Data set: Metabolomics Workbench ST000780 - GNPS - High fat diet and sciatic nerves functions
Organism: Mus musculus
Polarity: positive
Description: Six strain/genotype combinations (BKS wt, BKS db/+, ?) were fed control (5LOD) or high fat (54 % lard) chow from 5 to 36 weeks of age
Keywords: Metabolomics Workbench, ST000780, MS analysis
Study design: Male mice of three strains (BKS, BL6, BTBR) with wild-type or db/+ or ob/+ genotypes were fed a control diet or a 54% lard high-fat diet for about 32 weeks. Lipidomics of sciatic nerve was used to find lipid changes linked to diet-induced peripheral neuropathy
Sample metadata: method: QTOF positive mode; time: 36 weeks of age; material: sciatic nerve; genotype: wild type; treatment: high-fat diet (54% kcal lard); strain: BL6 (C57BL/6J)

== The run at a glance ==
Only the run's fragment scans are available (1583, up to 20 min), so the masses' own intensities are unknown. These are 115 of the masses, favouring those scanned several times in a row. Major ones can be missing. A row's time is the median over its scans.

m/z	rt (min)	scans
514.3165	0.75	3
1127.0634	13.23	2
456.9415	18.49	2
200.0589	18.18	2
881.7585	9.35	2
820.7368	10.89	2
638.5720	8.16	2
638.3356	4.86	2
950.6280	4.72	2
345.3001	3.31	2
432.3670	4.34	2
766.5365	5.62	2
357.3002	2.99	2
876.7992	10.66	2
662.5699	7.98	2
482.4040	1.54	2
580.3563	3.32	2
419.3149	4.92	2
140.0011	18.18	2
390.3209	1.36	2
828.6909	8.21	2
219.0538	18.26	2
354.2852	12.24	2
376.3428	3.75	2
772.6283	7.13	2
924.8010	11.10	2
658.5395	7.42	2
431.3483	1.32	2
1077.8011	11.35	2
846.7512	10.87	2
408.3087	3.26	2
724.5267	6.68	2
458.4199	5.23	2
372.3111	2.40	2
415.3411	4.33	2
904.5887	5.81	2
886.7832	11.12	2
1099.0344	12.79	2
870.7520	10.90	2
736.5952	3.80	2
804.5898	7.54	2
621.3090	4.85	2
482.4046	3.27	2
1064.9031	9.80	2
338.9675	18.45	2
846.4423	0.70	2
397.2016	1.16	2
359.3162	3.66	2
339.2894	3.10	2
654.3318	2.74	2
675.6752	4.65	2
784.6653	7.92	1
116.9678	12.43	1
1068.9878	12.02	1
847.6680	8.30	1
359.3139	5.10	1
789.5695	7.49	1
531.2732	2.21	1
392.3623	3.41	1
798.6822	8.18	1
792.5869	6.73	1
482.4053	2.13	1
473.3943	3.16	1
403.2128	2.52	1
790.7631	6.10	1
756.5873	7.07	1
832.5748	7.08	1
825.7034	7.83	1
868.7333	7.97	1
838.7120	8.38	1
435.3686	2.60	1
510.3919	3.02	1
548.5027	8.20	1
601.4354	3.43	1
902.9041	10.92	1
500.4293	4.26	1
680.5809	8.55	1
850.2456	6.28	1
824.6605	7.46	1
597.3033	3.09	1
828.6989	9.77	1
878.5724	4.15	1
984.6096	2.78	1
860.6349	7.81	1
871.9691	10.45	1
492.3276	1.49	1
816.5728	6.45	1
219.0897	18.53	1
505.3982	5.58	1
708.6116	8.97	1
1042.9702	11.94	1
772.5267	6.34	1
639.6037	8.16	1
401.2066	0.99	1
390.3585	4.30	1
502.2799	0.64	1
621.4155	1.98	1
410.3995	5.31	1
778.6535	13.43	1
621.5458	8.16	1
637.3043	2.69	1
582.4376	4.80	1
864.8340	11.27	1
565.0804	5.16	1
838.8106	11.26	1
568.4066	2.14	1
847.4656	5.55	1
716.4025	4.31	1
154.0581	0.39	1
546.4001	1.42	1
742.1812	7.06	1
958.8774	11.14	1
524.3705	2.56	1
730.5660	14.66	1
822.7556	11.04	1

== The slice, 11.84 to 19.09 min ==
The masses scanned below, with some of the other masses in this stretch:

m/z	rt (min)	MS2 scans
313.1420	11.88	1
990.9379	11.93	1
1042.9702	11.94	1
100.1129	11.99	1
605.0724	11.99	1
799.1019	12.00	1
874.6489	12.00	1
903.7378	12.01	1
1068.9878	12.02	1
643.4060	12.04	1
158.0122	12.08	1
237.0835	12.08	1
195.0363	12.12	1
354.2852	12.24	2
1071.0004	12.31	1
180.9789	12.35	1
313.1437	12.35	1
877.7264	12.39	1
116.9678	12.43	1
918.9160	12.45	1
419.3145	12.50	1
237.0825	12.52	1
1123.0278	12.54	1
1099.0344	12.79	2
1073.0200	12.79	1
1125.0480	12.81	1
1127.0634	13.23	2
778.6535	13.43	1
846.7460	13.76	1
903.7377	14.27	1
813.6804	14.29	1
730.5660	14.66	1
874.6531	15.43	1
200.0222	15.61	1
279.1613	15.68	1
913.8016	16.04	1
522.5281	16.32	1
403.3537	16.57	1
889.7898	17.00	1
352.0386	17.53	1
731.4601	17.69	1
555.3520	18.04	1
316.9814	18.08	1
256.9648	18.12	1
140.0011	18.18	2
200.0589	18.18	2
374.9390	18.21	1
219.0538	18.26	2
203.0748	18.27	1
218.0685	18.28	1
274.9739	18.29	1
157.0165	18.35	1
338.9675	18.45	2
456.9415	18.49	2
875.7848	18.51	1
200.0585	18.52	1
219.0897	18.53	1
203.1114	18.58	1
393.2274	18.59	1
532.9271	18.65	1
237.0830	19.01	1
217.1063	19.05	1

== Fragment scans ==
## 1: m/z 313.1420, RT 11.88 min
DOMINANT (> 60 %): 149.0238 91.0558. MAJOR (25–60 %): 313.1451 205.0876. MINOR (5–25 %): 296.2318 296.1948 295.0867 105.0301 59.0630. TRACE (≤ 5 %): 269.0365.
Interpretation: Ion formula probably C19H21O4+. This spectrum alone may not be enough to confirm it.

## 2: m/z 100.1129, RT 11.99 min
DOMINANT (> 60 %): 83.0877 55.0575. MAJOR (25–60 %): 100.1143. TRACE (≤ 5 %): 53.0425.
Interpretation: Ion formula C6H14N+; adduct and structure open.

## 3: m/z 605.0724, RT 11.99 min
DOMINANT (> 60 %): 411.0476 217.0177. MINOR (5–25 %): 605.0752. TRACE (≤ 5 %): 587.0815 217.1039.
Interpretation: Candidate ion formulas, none certain: C24H22NaO17+, score 0.12.

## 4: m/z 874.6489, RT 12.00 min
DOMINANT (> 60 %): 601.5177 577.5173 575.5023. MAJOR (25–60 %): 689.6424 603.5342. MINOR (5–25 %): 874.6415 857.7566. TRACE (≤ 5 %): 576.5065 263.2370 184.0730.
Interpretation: Ion formula probably C48H93NO10P+.
Peaks:
- 575.5023 C37H67O4+
- 577.5173 C37H69O4+
- 601.5177 C39H69O4+
- 603.5342 C39H71O4+
- 689.6424 C45H85O4+ (C3H8NO6P lost)

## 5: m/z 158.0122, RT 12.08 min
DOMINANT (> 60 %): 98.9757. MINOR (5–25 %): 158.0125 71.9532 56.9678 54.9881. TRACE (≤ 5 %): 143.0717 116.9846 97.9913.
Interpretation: Likely inorganic or metal-containing ion.

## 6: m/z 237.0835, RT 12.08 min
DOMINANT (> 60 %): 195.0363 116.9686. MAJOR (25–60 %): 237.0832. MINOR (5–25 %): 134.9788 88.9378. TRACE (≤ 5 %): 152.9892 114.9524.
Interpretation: Likely inorganic or metal-containing ion.

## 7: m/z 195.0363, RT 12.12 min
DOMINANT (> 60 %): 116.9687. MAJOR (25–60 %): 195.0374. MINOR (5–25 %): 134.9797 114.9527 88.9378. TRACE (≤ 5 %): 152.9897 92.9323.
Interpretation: Likely inorganic or metal-containing ion.

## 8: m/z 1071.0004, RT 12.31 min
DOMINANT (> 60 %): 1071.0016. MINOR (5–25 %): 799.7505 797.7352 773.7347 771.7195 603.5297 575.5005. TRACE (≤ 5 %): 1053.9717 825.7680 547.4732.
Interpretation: Ion formula probably C69H132NO6+.
Peaks:
- 771.7195 C51H95O4+
- 773.7347 C51H97O4+
- 797.7352 C53H97O4+
- 799.7505 C53H99O4+
- 1053.9717 C69H129O6+ (NH3 lost)
- 1071.0016 C69H132NO6+ (precursor)

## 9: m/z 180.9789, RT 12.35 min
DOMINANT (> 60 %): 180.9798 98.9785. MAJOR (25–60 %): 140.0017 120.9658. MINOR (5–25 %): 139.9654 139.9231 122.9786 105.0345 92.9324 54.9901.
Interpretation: Likely inorganic or metal-containing ion.

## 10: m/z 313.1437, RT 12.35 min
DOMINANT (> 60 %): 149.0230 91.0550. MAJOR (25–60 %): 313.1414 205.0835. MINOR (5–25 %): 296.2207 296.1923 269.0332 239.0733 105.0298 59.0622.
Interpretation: Ion formula probably C19H21O4+. This spectrum alone may not be enough to confirm it.
Structure candidates for C19H20O4 [M+H]+, most likely first:
- Benzyl butyl phthalate, CCCCOC(=O)c1ccccc1C(=O)OCc1ccccc1, p=48%
- not listed, p=52%
Peaks:
- 91.0550 C7H7+
- 149.0230 C8H5O3+ (C11H16O lost)
- 313.1414 C19H21O4+ (precursor)

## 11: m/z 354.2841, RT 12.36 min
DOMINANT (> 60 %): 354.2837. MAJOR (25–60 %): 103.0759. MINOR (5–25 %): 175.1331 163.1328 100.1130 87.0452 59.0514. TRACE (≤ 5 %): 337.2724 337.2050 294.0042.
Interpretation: [M+NH4]+ of C17H36O6; best candidate, uncertain: CCCCOCCOCCOCOCCOCCOCCCC.
Structure candidates for C17H36O6 [M+NH4]+, most likely first:
- CCCCOCCOCCOCOCCOCCOCCCC, p=59%
- not listed, p=41%
Peaks:
- 87.0452 C4H7O2+
- 103.0759 C5H11O2+
- 163.1328 C8H19O3+ (C9H21NO3 lost)
- 175.1331 C9H19O3+
- 354.2837 C17H40NO6+ (precursor)

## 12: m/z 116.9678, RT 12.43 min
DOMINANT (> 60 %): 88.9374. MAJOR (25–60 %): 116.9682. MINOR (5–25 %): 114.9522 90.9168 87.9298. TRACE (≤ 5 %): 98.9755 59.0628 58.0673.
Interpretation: Likely inorganic or metal-containing ion.

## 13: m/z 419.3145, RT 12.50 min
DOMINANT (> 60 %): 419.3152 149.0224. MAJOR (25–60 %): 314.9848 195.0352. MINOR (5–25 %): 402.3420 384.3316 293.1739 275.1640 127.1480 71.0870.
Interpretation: [M+H]+ of C26H42O4; probably Diisononyl phthalate, CC(C)CCCCCCOC(=O)c1ccccc1C(=O)OCCCCCCC(C)C or a near isomer.

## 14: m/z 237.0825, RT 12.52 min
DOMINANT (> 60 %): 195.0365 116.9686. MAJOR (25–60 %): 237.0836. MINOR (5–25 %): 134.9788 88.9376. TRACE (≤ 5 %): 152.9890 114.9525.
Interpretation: Likely inorganic or metal-containing ion.

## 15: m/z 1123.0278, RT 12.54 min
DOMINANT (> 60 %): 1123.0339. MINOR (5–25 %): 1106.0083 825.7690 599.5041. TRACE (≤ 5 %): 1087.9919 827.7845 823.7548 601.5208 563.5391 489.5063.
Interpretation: Ion formula probably C73H136NO6+.
Peaks:
- 823.7548 C55H99O4+
- 825.7690 C55H101O4+
- 827.7845 C55H103O4+
- 1106.0083 C73H133O6+ (NH3 lost)
- 1123.0339 C73H136NO6+ (precursor)

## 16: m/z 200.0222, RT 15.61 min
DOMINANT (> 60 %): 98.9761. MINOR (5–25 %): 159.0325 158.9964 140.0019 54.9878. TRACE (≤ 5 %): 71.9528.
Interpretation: Probably not a sample metabolite as such: calcium adduct ion, CaC6H10NO4+.

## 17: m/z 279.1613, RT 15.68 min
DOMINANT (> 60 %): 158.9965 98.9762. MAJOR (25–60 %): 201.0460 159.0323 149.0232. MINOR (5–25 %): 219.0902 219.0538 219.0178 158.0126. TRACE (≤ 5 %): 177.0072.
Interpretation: Probably not a sample metabolite as such: calcium adduct ion, CaC13H28O2Na+.

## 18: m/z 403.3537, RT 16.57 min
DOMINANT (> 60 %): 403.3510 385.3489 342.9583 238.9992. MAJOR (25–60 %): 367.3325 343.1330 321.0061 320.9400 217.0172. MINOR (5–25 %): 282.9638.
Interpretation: Neutral losses: 2 H2O to 367.3325.

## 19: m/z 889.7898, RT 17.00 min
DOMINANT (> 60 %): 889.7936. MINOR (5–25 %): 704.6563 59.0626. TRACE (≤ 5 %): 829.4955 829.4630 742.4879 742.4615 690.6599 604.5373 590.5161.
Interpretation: Ion formula probably C55H105N2O6+. Another ion of the same compound would help confirm this.
Peaks:
- 590.5161 C37H68NO4+
- 704.6563 C45H86NO4+ (C10H19NO2 lost)
- 889.7936 C55H105N2O6+ (precursor)

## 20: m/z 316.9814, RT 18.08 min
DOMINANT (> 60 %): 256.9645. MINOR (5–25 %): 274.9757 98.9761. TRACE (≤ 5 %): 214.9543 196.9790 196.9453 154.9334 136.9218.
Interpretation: Likely inorganic or metal-containing ion.

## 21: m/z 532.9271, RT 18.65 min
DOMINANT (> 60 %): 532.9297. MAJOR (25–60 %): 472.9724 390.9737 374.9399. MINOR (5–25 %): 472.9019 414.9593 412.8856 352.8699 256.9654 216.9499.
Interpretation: Likely inorganic or metal-containing ion.

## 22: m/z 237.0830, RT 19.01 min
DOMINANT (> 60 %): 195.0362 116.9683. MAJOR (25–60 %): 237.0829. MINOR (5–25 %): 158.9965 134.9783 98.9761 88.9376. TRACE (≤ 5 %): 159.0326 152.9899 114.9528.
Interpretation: Likely inorganic or metal-containing ion.

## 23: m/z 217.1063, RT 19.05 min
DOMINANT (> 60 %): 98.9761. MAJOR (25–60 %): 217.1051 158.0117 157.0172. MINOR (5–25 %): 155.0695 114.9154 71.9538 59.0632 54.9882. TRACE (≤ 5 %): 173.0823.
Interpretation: Ion formula probably C10H17O5+. This spectrum alone may not be enough to confirm it.

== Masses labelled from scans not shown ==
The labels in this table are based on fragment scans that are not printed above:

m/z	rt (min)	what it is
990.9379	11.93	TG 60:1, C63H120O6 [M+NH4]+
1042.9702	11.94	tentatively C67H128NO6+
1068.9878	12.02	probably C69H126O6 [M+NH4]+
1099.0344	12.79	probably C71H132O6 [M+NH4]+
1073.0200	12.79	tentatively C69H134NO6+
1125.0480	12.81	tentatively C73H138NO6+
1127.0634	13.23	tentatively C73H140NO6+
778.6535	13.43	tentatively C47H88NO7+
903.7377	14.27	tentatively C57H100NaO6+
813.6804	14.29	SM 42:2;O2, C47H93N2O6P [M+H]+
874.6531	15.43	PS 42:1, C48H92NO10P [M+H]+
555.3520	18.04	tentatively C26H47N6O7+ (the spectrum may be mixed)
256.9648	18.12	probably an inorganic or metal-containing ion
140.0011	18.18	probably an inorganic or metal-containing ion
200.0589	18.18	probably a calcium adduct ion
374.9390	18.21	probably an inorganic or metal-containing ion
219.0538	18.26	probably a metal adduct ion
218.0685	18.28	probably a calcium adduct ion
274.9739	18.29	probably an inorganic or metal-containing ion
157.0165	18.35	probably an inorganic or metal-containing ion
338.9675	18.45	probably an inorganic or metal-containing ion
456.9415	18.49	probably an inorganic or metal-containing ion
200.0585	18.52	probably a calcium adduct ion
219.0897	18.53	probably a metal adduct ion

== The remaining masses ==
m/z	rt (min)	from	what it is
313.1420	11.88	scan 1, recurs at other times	tentatively C19H21O4+ (perhaps background, or a peak's tail)
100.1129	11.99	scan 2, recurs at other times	probably C6H14N+ (perhaps background, or a peak's tail)
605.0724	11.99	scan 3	no label
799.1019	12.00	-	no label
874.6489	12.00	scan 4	tentatively C48H93NO10P+
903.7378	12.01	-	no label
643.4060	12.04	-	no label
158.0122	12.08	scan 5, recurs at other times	probably an inorganic or metal-containing ion (perhaps background, or a peak's tail)
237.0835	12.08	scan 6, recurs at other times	probably an inorganic or metal-containing ion (perhaps background, or a peak's tail)
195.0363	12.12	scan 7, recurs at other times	probably an inorganic or metal-containing ion (perhaps background, or a peak's tail)
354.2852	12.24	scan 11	tentatively CCCCOCCOCCOCOCCOCCOCCCC, C17H36O6 [M+NH4]+, usually a lab contaminant
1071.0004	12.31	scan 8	tentatively C69H132NO6+
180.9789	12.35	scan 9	probably an inorganic or metal-containing ion
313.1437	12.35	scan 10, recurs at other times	tentatively C19H21O4+ (perhaps background, or a peak's tail)
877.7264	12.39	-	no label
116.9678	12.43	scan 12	probably an inorganic or metal-containing ion
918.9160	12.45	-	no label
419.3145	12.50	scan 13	likely Diisononyl phthalate or an isomer, C26H42O4 [M+H]+, usually a lab contaminant
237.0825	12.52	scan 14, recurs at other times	probably an inorganic or metal-containing ion (perhaps background, or a peak's tail)
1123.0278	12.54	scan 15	tentatively C73H136NO6+
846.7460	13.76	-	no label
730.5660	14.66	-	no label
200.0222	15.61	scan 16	probably a calcium adduct ion
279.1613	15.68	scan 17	probably a calcium adduct ion
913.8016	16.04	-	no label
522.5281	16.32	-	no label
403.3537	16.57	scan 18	no label
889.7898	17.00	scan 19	tentatively C55H105N2O6+
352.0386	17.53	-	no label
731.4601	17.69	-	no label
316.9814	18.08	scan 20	probably an inorganic or metal-containing ion
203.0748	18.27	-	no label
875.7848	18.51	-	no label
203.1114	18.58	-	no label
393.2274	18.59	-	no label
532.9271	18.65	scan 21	probably an inorganic or metal-containing ion
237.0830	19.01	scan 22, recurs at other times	probably an inorganic or metal-containing ion (perhaps background, or a peak's tail)
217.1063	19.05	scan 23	tentatively C10H17O5+